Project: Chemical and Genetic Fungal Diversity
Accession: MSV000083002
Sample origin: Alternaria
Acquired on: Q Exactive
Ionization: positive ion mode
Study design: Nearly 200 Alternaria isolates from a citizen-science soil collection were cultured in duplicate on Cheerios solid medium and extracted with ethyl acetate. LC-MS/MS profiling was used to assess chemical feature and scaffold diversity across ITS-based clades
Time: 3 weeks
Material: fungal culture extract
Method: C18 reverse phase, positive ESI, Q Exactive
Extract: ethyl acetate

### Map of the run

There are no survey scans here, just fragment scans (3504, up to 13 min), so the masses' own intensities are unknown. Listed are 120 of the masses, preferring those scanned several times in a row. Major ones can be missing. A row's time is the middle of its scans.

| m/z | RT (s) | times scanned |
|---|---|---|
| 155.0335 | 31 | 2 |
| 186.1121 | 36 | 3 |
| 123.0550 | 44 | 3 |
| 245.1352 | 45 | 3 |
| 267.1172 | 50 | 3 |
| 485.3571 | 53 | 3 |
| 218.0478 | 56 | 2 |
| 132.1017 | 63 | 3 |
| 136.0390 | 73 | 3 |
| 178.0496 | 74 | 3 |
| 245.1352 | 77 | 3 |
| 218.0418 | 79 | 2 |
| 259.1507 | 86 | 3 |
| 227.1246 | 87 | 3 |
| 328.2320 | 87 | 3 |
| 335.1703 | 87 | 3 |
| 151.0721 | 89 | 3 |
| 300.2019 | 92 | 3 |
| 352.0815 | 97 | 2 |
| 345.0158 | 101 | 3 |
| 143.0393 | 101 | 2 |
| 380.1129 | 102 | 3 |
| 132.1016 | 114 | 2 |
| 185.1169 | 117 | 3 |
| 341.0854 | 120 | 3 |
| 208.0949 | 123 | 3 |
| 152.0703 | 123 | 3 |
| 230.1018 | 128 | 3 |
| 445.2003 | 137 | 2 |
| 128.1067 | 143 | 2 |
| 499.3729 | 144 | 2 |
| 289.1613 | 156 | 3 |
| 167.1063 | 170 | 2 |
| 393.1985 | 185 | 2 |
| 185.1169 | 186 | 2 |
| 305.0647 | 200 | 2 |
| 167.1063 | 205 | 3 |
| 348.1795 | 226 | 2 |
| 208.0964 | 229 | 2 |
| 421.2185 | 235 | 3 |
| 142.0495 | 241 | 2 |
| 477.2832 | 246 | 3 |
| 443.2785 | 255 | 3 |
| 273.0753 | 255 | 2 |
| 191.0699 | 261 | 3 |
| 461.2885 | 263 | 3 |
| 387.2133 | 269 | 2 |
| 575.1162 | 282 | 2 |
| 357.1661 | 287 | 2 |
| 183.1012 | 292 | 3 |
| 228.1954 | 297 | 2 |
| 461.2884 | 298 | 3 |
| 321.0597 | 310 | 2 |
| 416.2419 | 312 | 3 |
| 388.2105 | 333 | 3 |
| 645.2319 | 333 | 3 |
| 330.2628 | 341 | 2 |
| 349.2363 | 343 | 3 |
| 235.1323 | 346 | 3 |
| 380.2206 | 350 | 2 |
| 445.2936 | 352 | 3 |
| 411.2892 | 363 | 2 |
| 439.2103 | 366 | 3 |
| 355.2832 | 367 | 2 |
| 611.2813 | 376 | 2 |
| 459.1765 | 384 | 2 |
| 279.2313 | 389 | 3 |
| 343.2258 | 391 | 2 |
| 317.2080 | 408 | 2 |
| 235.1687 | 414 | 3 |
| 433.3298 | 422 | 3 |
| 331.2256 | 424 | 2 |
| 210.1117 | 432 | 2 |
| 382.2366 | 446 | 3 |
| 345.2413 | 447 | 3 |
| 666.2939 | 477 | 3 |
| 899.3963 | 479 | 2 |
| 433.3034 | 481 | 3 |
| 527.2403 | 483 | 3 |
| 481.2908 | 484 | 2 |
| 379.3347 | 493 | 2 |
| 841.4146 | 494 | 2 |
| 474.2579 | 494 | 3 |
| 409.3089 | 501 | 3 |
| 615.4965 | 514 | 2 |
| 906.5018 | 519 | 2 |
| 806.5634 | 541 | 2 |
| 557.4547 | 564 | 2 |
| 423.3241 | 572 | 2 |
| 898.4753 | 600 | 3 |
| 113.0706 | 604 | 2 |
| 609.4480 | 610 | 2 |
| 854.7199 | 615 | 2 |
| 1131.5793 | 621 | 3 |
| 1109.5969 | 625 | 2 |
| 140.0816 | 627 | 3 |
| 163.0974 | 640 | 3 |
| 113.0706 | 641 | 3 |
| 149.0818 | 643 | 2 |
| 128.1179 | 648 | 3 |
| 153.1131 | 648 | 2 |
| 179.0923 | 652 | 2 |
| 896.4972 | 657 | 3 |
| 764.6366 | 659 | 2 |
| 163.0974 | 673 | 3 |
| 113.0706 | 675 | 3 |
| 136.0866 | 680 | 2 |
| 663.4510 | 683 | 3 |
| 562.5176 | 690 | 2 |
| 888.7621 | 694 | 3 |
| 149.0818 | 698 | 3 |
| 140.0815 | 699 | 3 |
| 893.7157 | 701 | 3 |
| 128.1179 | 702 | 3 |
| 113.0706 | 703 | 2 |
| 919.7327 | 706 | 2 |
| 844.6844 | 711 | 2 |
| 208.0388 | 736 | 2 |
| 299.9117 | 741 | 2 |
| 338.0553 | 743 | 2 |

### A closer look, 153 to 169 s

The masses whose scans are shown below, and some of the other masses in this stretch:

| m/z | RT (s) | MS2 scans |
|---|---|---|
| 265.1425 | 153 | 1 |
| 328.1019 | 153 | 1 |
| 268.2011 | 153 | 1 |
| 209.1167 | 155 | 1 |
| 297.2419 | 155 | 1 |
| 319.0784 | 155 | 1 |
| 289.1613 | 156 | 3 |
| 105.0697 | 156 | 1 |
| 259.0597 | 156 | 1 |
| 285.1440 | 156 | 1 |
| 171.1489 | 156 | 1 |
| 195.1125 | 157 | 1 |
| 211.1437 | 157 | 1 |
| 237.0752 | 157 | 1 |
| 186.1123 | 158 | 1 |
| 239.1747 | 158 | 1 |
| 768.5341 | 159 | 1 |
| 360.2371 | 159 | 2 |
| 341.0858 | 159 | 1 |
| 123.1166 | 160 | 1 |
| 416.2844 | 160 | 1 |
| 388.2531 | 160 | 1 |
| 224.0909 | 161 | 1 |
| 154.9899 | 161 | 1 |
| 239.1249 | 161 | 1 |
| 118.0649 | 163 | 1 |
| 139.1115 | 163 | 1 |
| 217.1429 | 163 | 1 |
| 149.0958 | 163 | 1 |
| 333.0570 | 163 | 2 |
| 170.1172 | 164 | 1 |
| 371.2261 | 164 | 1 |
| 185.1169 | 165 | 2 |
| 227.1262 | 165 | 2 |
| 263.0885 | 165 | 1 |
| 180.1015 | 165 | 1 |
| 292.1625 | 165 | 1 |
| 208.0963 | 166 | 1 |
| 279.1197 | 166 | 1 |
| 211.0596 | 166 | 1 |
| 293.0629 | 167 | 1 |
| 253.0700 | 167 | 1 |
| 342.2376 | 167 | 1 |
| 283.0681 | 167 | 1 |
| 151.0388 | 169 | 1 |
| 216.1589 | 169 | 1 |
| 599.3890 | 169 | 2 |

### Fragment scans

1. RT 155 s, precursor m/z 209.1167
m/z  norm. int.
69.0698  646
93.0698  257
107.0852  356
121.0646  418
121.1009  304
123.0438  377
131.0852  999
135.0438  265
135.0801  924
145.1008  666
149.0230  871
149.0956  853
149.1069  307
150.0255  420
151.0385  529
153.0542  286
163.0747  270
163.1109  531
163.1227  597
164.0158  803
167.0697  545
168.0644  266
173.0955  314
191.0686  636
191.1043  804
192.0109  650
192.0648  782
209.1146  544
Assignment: Losses from the precursor: C3H6 to 167.0697, CH2O2 to 163.1109, C2H4O2 to 149.0956, CH2O2 + H2O to 145.1008. By mass alone: 163.1227 C10H15N2+, 163.1109 C11H15O+, 153.0542 C8H9O3+, 149.1069 C9H13N2+, 149.0956 C10H13O+, 145.1008 C11H13+, 135.0801 C9H11O+, 131.0852 C10H11+, 123.0438 C7H7O2+, 121.1009 C9H13+, 121.0646 C8H9O+, 107.0852 C8H11+, 93.0698 C7H9+, 69.0698 C5H9+.

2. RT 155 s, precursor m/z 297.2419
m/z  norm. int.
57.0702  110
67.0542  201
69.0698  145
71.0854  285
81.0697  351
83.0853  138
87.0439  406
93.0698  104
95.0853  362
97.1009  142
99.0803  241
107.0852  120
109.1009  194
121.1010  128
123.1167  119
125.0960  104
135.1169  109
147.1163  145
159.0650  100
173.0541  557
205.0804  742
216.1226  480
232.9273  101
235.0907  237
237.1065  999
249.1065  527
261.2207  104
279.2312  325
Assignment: Ion formula C18H33O3+; adduct and structure open. Estimated probability 1.00.
Assigned peaks:
57.0702 C4H9+
67.0542 C5H7+
69.0698 C5H9+
71.0854 C5H11+
81.0697 C6H9+
83.0853 C6H11+
87.0439 C4H7O2+
93.0698 C7H9+
95.0853 C7H11+
97.1009 C7H13+
99.0803 C6H11O+
107.0852 C8H11+
109.1009 C8H13+
121.1010 C9H13+
123.1167 C9H15+
125.0960 C8H13O+
135.1169 C10H15+
147.1163 C11H15+
261.2207 C18H29O+ loss of 2 H2O
279.2312 C18H31O2+ loss of H2O

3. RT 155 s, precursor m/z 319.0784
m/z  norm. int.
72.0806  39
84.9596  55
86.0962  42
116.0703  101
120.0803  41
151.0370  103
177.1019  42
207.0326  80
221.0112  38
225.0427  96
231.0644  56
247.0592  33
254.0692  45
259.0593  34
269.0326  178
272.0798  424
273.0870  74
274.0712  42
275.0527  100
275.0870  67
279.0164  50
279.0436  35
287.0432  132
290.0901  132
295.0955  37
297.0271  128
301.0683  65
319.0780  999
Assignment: Ion formula probably C14H16NaO7+. A better scan would help confirm this.

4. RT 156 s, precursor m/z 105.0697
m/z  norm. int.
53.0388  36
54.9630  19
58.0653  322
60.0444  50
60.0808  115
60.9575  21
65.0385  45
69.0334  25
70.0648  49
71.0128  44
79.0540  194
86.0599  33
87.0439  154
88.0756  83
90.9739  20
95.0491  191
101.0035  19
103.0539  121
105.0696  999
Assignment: By mass alone: 103.0539 C8H7+, 79.0540 C6H7+, 65.0385 C5H5+, 53.0388 C4H5+.

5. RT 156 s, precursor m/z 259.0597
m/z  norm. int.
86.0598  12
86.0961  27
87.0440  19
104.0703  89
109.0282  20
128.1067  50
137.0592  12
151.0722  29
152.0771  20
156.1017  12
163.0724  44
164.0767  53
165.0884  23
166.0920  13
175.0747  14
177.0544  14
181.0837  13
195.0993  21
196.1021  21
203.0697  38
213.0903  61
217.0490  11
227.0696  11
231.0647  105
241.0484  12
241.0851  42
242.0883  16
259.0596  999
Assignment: Losses from the precursor: H2O to 241.0484, CO to 231.0647, C2H2O to 217.0490. By mass alone: 109.0282 C6H5O2+, 104.0703 C4H10NO2+, 87.0440 C4H7O2+, 86.0598 C4H8NO+.

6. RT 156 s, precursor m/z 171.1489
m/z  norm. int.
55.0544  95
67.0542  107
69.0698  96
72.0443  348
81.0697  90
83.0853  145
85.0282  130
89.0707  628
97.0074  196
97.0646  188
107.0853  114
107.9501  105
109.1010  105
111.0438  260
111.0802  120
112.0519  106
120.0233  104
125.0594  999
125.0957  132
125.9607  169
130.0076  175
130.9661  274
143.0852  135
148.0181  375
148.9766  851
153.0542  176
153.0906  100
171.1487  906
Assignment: Ion formula C9H19N2O+; adduct and structure open. A better scan would help confirm this. Some main peaks are unassigned, so the spectrum may be mixed.

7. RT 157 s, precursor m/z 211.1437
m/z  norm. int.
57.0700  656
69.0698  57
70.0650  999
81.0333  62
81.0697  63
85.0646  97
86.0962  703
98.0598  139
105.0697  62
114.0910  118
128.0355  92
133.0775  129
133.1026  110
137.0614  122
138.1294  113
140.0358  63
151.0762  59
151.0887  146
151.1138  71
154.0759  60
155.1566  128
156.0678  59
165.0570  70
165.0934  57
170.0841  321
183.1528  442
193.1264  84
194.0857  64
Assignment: By mass alone: 114.0910 C6H12NO+, 105.0697 C8H9+, 98.0598 C5H8NO+, 86.0962 C5H12N+, 85.0646 C5H9O+, 81.0697 C6H9+, 81.0333 C5H5O+, 70.0650 C4H8N+, 69.0698 C5H9+, 57.0700 C4H9+. Formula candidates: C11H19N2O2+ 0.25. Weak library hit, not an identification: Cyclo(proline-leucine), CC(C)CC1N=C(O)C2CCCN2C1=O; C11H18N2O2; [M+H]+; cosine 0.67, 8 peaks.

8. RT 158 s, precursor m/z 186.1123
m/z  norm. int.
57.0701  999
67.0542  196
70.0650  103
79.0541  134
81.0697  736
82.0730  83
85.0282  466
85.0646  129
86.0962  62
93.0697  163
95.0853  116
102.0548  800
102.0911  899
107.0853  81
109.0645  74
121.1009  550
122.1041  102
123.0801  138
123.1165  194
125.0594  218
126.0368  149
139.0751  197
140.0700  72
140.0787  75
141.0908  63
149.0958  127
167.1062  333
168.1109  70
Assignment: Ion C9H16NO3+, likely [M+H]+ of C9H15NO3; structure open. Estimated probability 0.82.
Assigned peaks:
57.0701 C4H9+
67.0542 C5H7+
70.0650 C4H8N+
79.0541 C6H7+
81.0697 C6H9+
85.0282 C4H5O2+
85.0646 C5H9O+
86.0962 C5H12N+
93.0697 C7H9+ loss of C2H7NO3
95.0853 C7H11+ loss of C2H5NO3
102.0548 C4H8NO2+ loss of C5H8O
102.0911 C5H12NO+ loss of C4H4O2
107.0853 C8H11+ loss of CH5NO3
109.0645 C7H9O+ loss of C2H7NO2
123.0801 C8H11O+ loss of CH5NO2
125.0594 C7H9O2+ loss of C2H7NO
139.0751 C8H11O2+ loss of CH5NO
140.0700 C7H10NO2+ loss of C2H6O
141.0908 C8H13O2+ loss of CH3NO
Chance of each structure for C9H15NO3 [M+H]+:
CC(=O)CC(=O)NC(=O)CC(C)C (in silico) (7%)
2-methyl-N-(3-oxobutanoyl)butanamide, CCC(C)C(=O)NC(=O)CC(C)=O (6%)
N-(3-oxobutanoyl)pentanamide, CCCCC(=O)NC(=O)CC(C)=O (4%)
not listed (83%)

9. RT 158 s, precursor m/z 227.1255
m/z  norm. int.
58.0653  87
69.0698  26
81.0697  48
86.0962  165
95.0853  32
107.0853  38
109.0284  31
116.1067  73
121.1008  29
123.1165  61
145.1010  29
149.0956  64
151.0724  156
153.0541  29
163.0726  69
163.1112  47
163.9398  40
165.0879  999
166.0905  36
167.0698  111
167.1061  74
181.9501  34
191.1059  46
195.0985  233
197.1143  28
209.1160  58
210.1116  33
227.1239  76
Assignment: Losses from the precursor: CH4O to 195.0985. By mass alone: 149.0956 C10H13O+, 123.1165 C9H15+, 116.1067 C6H14NO+, 86.0962 C5H12N+, 58.0653 C3H8N+.

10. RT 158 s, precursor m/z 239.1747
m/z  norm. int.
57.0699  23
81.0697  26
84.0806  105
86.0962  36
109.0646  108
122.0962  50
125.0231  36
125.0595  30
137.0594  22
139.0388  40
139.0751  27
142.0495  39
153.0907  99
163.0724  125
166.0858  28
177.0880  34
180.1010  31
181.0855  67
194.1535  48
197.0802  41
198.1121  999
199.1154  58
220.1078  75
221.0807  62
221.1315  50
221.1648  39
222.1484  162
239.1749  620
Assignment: Ion formula probably C13H23N2O2+. This spectrum alone may not be enough to confirm it. Some main peaks are unassigned, so the spectrum may be mixed.

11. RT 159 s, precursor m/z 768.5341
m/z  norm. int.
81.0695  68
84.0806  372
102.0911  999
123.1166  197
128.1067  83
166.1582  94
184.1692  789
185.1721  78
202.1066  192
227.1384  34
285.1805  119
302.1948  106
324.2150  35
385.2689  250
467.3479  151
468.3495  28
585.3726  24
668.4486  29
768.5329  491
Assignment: By mass alone: 166.1582 C11H20N+, 128.1067 C7H14NO+, 123.1166 C9H15+, 102.0911 C5H12NO+, 84.0806 C5H10N+, 81.0695 C6H9+.

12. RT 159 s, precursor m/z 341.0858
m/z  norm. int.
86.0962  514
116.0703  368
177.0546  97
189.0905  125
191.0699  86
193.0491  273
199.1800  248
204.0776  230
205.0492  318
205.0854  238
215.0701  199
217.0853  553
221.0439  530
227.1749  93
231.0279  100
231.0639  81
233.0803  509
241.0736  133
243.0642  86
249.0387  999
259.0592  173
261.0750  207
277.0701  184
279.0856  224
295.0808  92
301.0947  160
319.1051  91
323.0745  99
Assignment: Losses from the precursor: CH2O2 + H2O to 277.0701. By mass alone: 116.0703 C5H10NO2+, 86.0962 C5H12N+.

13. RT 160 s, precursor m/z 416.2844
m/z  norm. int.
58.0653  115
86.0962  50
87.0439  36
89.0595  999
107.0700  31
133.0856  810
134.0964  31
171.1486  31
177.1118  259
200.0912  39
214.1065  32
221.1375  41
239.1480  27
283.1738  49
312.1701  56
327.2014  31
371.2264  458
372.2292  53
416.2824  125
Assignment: Ion C18H42NO9+, likely [M+NH4]+ of C18H38O9; structure open. Estimated probability 0.83. Class: Organooxygen compounds.
Assigned peaks:
89.0595 C4H9O2+
133.0856 C6H13O3+
177.1118 C8H17O4+
221.1375 C10H21O5+
283.1738 C12H27O7+
371.2264 C16H35O9+ loss of C2H7N
416.2824 C18H42NO9+ (precursor)
Chance of each structure for C18H38O9 [M+NH4]+:
3,6,9,12,15,18,21,24-octaoxahexacosan-1-ol, CCOCCOCCOCCOCCOCCOCCOCCOCCO (41%)
not listed (59%)

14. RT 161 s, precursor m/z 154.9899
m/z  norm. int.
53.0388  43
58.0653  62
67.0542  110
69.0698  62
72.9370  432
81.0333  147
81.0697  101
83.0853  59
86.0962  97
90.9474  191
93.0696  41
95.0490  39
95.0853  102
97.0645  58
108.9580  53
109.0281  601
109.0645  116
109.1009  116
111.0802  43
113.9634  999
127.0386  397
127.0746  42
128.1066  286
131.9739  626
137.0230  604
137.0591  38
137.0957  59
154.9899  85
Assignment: Reads as iron adduct ion (FeC4H7N2O+). Estimated probability 0.93.

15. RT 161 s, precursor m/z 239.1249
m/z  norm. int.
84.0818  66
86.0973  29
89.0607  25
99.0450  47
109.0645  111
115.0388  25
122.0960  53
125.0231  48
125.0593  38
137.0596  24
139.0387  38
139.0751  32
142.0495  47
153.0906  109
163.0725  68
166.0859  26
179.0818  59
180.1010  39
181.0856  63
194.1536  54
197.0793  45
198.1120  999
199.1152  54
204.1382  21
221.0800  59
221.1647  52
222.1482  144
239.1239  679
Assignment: Ion formula C11H20NaO4+; adduct and structure open. This ion alone may not settle the call.

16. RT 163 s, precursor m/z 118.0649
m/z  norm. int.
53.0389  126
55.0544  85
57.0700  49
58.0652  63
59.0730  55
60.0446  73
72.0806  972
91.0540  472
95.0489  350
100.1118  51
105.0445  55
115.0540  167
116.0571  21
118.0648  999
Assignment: Losses from the precursor: HCN to 91.0540. By mass alone: 91.0540 C7H7+, 55.0544 C4H7+, 53.0389 C4H5+.

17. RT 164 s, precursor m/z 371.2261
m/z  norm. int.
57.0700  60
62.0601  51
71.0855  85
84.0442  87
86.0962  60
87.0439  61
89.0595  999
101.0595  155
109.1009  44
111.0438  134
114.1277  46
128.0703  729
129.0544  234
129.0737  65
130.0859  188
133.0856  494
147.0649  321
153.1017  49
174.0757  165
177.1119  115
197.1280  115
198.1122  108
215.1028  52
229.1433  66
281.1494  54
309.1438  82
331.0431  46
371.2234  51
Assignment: Likely Octaethylene glycol, OCCOCCOCCOCCOCCOCCOCCOCCO (C16H34O9, [M+H]+). A better scan would help confirm this. Estimated probability 0.79.
Assigned peaks:
57.0700 C4H9+
71.0855 C5H11+
87.0439 C4H7O2+
89.0595 C4H9O2+ (*CCOCCO)
101.0595 C5H9O2+
109.1009 C8H13+
111.0438 C6H7O2+
129.0544 C6H9O3+
133.0856 C6H13O3+ (*CCOCCOCCO)
147.0649 C6H11O4+
177.1119 C8H17O4+ (*CCOCCOCCOCCO)
371.2234 C16H35O9+ (precursor)
Chance of each structure for C16H34O9 [M+H]+:
Octaethylene glycol, OCCOCCOCCOCCOCCOCCOCCOCCO (79%)
not listed (21%)

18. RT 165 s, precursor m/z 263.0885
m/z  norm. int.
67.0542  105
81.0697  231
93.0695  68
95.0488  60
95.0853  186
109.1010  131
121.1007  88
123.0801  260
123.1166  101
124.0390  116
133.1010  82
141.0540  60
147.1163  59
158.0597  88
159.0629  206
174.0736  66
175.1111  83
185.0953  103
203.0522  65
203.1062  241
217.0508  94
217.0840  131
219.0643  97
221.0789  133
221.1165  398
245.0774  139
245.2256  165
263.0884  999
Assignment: Losses from the precursor: H2O to 245.0774, C2H2O to 221.0789, CH2O2 to 217.0840. By mass alone: 141.0540 C7H9O3+, 133.1010 C10H13+, 124.0390 C6H6NO2+, 123.1166 C9H15+, 123.0801 C8H11O+, 121.1007 C9H13+, 109.1010 C8H13+, 95.0853 C7H11+, 95.0488 C6H7O+, 93.0695 C7H9+, 81.0697 C6H9+, 67.0542 C5H7+.

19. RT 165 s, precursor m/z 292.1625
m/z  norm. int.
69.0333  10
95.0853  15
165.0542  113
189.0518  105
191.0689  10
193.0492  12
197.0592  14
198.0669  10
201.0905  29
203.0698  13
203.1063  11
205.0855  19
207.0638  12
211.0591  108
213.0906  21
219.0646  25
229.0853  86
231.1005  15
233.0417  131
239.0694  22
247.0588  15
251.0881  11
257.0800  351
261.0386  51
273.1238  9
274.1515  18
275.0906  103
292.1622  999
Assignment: Ion formula probably C13H23N3NaO3+. This ion alone may not settle the call.

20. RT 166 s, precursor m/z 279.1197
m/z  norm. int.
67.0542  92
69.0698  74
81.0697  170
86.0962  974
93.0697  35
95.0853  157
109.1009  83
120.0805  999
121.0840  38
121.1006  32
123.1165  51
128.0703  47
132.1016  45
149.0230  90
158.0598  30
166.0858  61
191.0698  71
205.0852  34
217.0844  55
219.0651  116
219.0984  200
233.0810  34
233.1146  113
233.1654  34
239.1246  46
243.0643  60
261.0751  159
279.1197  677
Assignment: Losses from the precursor: CH2O2 to 233.1146, C2H4O2 to 219.0984. By mass alone: 123.1165 C9H15+, 120.0805 C8H10N+, 109.1009 C8H13+, 95.0853 C7H11+, 86.0962 C5H12N+, 81.0697 C6H9+, 69.0698 C5H9+, 67.0542 C5H7+.

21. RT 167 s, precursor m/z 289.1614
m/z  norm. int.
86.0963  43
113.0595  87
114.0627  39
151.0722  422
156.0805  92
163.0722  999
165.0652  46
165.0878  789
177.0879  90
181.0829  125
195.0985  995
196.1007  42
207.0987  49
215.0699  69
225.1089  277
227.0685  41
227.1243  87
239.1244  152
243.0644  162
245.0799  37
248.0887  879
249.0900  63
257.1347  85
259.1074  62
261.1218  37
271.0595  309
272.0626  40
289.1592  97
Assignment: Ion C10H21N6O4+, likely [M+H]+ of C10H20N6O4; structure open.

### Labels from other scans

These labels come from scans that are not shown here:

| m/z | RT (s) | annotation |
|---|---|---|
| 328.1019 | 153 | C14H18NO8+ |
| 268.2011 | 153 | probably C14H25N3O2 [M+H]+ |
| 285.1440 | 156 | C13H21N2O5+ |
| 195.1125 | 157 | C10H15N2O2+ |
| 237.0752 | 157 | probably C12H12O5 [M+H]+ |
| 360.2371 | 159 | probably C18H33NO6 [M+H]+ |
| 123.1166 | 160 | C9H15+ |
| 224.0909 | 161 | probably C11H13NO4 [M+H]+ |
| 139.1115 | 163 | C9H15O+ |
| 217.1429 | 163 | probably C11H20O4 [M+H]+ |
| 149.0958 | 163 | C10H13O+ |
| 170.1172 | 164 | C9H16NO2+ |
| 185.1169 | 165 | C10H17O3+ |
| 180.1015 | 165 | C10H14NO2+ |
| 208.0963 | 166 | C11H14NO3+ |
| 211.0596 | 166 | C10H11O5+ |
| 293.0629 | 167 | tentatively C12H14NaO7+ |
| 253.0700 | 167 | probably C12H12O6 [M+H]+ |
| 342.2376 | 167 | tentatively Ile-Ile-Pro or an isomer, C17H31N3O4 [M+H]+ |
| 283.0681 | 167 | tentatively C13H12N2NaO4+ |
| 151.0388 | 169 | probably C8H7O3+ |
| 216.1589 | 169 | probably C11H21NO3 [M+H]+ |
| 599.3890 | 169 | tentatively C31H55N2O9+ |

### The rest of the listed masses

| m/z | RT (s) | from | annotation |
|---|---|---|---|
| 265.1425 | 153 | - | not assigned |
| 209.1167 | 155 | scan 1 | not assigned |
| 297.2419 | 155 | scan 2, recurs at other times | C18H33O3+ (perhaps background, or a peak's tail) |
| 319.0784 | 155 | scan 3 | tentatively C14H16NaO7+ |
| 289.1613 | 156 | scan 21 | probably C10H20N6O4 [M+H]+ |
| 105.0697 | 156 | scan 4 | not assigned |
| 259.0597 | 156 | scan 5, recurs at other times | not assigned (perhaps background, or a peak's tail) |
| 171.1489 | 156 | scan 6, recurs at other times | probably C9H19N2O+ (the spectrum may be mixed) (perhaps background, or a peak's tail) |
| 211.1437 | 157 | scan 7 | not assigned |
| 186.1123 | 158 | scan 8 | probably C9H15NO3 [M+H]+ |
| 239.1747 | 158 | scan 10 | tentatively C13H23N2O2+ (the spectrum may be mixed) |
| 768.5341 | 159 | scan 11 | not assigned |
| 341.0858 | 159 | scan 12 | not assigned |
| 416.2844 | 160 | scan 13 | probably C18H38O9 [M+NH4]+ |
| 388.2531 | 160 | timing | probably [M+NH4]+ of the molecule that gives 371.2261 (likely Octaethylene glycol), usually a lab contaminant |
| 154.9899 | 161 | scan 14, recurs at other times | probably an iron adduct ion (perhaps background, or a peak's tail) |
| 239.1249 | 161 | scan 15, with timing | probably [M+Na]+ of the molecule that gives 217.1429 (C11H20O4) |
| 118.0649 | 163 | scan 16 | not assigned |
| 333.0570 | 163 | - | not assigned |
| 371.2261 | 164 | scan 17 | likely Octaethylene glycol, C16H34O9 [M+H]+, usually a lab contaminant |
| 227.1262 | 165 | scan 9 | not assigned |
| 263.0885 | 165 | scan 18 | not assigned |
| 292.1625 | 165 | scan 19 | tentatively C13H23N3NaO3+ |
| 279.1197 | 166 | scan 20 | not assigned |

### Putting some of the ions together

- At 163 s, 2 masses probably come from one molecule, C11H20O4: 217.1429 [M+H]+ and 239.1249 [M+Na]+.
- At 164 s, 2 masses probably come from one molecule, likely Octaethylene glycol (C16H34O9), usually a lab contaminant: 371.2261 [M+H]+ and 388.2531 [M+NH4]+.